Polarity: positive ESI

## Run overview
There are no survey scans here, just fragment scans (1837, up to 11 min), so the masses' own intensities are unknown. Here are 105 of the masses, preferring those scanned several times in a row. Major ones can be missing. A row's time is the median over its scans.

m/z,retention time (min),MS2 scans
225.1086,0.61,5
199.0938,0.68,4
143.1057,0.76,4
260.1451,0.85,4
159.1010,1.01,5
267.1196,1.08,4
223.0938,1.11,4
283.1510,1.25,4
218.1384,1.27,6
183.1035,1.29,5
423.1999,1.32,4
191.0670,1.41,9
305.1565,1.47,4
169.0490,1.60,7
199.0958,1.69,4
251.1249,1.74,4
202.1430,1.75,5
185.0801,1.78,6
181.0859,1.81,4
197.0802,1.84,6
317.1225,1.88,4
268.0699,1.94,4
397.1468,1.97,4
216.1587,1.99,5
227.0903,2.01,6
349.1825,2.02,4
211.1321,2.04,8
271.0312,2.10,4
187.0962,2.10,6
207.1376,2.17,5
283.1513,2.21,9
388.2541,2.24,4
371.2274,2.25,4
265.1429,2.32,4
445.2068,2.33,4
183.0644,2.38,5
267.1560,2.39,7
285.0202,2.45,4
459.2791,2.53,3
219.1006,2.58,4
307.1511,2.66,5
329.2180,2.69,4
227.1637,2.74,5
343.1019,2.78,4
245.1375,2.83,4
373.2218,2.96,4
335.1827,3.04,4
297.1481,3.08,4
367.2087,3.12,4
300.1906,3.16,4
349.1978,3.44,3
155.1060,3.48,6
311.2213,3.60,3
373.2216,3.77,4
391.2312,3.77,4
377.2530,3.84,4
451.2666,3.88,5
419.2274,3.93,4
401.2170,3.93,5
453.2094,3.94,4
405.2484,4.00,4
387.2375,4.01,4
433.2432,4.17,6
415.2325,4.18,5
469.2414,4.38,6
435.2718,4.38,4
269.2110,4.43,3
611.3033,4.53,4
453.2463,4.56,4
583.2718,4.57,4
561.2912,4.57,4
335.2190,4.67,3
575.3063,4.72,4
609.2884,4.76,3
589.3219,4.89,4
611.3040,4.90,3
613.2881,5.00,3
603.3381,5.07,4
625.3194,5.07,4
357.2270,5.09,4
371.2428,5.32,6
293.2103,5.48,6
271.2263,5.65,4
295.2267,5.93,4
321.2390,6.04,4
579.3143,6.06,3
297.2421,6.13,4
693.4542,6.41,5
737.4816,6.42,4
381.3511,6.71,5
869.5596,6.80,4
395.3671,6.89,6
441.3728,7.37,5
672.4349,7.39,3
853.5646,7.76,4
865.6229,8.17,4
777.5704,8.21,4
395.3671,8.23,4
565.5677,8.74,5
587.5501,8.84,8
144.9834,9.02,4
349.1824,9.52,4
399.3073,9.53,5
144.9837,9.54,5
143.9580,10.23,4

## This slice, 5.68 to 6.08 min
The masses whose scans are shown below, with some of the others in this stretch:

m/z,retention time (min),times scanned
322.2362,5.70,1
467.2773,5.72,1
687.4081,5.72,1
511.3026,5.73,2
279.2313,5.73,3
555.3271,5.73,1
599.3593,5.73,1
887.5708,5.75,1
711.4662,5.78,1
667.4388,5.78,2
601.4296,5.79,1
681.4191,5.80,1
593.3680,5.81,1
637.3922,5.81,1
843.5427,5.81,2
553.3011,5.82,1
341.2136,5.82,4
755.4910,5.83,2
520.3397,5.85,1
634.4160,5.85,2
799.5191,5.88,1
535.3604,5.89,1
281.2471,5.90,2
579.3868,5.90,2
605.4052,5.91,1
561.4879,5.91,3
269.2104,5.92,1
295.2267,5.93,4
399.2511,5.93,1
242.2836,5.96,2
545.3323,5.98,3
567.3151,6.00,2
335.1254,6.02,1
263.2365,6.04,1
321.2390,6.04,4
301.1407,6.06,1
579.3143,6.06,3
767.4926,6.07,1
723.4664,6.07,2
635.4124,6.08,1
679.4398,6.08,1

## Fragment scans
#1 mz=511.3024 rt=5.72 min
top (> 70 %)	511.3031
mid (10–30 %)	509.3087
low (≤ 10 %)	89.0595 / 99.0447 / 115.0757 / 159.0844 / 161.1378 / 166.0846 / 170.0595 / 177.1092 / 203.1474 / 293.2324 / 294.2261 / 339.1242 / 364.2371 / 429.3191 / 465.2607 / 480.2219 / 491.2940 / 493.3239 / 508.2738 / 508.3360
Precursor loses HF to 491.2940, C2H6O to 465.2607. Fragments with one fitting formula: 115.0757 C6H11O2+, 89.0595 C4H9O2+. No confident formula. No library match.

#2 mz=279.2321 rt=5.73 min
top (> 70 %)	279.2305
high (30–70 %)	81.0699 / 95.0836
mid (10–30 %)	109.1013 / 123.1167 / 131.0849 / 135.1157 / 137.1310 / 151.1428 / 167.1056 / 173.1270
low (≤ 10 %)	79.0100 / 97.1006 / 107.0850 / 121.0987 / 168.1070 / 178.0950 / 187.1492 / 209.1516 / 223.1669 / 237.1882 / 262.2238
Composition C18H31O2+; not identified further.

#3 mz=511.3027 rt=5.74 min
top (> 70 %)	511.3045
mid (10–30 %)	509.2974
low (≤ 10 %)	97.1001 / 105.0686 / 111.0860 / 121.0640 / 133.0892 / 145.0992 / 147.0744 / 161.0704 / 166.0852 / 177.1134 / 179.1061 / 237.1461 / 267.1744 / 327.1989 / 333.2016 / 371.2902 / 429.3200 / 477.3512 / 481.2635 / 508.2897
Ion formula probably C29H44NaO6+.

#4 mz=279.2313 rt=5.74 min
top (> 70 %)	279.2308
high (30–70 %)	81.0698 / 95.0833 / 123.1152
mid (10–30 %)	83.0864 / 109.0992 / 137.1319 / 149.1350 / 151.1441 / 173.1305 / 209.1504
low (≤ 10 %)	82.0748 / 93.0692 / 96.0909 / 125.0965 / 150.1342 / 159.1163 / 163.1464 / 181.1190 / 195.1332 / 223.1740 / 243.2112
Composition C18H31O2+; not identified further. A better scan would help confirm this.

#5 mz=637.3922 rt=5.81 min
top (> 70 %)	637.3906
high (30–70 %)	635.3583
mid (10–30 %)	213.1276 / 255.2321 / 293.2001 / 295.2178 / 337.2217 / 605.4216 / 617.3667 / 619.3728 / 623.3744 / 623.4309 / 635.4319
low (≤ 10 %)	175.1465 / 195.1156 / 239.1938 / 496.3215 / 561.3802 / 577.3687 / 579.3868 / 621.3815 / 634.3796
Precursor loses C2H4O2 to 577.3687. No confident formula. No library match.

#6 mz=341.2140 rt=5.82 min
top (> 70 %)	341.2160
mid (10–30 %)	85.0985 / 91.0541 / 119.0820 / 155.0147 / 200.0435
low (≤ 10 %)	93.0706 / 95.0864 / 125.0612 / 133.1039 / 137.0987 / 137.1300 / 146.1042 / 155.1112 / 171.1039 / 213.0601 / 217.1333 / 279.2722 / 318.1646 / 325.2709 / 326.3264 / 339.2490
Fragments with one fitting formula: 91.0541 C7H7+. No confident formula. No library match.

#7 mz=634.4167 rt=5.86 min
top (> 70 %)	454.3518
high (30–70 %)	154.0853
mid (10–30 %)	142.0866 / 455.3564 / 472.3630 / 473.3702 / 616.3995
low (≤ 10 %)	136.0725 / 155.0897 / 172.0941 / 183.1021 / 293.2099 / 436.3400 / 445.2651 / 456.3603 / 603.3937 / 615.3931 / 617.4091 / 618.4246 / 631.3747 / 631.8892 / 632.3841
Precursor loses C6H10O5 to 472.3630, C6H12O6 to 454.3518. Fragments with one fitting formula: 142.0866 C7H12NO2+. No confident formula. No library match.

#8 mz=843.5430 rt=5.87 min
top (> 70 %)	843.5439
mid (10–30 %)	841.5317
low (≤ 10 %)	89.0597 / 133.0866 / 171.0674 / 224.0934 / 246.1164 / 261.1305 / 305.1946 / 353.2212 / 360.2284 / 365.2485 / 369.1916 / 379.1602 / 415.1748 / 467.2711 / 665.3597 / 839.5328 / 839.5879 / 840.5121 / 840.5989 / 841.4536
Fragments with one fitting formula: 89.0597 C4H9O2+. No confident formula. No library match.

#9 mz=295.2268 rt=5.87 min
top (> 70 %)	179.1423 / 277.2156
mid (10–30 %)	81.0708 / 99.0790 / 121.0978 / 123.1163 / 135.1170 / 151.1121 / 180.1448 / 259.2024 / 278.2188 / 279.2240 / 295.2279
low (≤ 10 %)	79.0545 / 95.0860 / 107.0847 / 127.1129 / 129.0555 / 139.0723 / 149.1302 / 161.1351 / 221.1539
Precursor loses H2O to 277.2156. Tentatively the lipid FA 18:3;O (C18H30O3, [M+H]+).

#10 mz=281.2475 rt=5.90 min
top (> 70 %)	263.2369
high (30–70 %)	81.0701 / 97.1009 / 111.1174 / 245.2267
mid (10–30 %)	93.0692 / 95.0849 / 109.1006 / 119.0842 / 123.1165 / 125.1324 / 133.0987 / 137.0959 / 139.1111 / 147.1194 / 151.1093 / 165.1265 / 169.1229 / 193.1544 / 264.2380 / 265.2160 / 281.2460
Composition C18H33O2+; not identified further. Class: Fatty Acyls.

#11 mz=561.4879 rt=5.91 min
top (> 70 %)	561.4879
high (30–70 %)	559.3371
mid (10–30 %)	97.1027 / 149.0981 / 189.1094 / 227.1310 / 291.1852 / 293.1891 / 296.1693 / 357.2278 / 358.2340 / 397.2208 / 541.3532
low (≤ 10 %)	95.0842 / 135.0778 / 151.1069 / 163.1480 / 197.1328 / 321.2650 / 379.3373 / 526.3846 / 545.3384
Ion formula probably C36H65O4+. A better scan would help confirm this. Some main peaks are unassigned, so the spectrum may be mixed.

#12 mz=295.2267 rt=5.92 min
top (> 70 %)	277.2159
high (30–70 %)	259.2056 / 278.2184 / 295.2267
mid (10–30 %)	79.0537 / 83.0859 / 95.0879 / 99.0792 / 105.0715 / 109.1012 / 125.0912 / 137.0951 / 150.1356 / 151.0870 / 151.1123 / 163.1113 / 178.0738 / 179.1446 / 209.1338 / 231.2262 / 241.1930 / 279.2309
Precursor loses H2O to 277.2159, 2 H2O to 259.2056. Composition C18H31O3+; not identified further.

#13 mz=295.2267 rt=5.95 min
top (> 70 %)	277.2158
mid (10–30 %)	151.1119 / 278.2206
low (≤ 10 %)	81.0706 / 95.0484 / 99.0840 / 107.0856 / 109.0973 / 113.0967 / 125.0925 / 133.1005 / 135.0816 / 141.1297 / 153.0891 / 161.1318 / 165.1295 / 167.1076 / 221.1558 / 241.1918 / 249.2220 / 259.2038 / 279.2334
Precursor loses H2O to 277.2158. Likely formula C18H30O3 ([M+H]+, ion C18H31O3+).

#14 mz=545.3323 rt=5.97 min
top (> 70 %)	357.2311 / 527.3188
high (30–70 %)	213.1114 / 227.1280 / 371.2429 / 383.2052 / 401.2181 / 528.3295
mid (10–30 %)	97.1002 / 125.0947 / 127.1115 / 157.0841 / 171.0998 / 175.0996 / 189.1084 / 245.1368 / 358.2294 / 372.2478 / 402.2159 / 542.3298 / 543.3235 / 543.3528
Ion formula probably C28H49O10+.

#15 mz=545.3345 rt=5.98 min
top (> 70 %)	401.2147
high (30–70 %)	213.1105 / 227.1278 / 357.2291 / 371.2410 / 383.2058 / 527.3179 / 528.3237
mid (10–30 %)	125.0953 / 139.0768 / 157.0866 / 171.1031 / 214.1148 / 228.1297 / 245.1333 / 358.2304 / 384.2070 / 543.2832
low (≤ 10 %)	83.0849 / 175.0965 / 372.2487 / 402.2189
Ion formula probably C28H49O10+. A better scan would help confirm this.

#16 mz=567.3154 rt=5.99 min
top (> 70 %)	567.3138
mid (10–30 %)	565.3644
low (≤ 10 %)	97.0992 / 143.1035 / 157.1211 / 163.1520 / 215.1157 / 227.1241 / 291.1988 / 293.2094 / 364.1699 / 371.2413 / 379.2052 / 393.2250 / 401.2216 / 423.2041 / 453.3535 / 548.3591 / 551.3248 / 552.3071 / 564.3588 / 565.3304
Composition C28H48NaO10+; not identified further. Another ion of the same compound would help confirm this.

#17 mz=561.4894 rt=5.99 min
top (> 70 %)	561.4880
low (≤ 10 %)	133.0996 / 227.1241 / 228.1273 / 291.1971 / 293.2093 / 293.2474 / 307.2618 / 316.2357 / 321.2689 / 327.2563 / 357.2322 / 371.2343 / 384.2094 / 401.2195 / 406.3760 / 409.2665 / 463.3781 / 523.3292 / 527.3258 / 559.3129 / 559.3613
Ion formula probably C36H65O4+. A better scan would help confirm this.

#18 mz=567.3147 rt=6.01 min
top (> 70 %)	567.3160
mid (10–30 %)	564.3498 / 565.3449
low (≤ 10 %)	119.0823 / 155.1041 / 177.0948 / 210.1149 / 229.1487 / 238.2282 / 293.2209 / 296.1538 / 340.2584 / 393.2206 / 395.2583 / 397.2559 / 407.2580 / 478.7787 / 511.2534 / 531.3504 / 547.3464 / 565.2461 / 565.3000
Composition C28H48NaO10+; not identified further. Another ion of the same compound would help confirm this.

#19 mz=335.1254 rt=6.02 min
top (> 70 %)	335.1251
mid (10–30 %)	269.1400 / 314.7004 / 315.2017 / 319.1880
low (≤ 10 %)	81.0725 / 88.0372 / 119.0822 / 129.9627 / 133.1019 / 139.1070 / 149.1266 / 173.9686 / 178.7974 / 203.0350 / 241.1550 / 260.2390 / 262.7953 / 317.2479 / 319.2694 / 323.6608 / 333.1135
Composition C19H20NaO4+; not identified further. Another ion of the same compound would help confirm this.

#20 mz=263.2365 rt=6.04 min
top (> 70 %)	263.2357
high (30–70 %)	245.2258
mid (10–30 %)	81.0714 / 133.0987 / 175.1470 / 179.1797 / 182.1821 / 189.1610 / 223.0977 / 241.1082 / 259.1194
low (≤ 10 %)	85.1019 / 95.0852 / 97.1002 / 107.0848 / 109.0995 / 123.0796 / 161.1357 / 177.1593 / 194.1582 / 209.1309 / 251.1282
Precursor loses H2O to 245.2258. Composition C18H31O+; not identified further.

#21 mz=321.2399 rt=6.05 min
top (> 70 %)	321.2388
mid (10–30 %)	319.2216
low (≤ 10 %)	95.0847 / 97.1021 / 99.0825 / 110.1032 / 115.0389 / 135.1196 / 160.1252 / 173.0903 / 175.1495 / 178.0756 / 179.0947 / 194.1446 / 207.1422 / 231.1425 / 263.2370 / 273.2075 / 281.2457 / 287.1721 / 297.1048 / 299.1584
Fragments with one fitting formula: 115.0389 C5H7O3+, 95.0847 C7H11+. No confident formula. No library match.

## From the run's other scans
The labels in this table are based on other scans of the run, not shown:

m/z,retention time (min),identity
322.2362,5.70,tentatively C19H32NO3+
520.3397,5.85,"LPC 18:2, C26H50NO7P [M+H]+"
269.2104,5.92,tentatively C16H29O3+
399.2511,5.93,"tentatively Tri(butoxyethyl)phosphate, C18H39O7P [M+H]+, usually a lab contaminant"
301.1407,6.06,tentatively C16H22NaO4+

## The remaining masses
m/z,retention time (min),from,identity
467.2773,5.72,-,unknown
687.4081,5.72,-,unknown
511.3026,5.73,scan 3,tentatively C29H44NaO6+
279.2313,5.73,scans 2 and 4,probably C18H31O2+
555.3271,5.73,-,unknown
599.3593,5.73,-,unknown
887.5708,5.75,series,"likely a PEG-type polymer or detergent, in a series with steps of C2H4O"
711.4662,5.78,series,"likely a PEG-type polymer or detergent, in a series with steps of C2H4O"
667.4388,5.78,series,"likely a PEG-type polymer or detergent, in a series with steps of C2H4O"
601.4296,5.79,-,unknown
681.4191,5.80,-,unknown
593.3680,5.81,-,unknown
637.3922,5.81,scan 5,unknown
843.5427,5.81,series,"likely a PEG-type polymer or detergent, in a series with steps of C2H4O"
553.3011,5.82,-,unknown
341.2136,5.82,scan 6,unknown
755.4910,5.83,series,"likely a PEG-type polymer or detergent, in a series with steps of C2H4O"
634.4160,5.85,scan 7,unknown
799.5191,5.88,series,"likely a PEG-type polymer or detergent, in a series with steps of C2H4O"
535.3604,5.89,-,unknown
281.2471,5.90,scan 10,C18H33O2+
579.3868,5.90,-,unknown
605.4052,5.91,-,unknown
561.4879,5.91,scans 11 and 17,tentatively C36H65O4+ (the spectrum may be mixed)
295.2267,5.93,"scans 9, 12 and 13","tentatively FA 18:3;O, C18H30O3 [M+H]+"
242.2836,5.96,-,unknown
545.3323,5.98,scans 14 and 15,tentatively C28H49O10+
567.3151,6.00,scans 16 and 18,probably C28H48NaO10+
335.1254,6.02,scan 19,probably C19H20NaO4+
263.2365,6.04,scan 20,probably C18H31O+
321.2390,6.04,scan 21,unknown
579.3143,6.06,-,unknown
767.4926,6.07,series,"likely a PEG-type polymer or detergent, in a series with steps of C2H4O"
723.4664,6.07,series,"likely a PEG-type polymer or detergent, in a series with steps of C2H4O"
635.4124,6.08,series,"likely a PEG-type polymer or detergent, in a series with steps of C2H4O"
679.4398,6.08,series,"likely a PEG-type polymer or detergent, in a series with steps of C2H4O"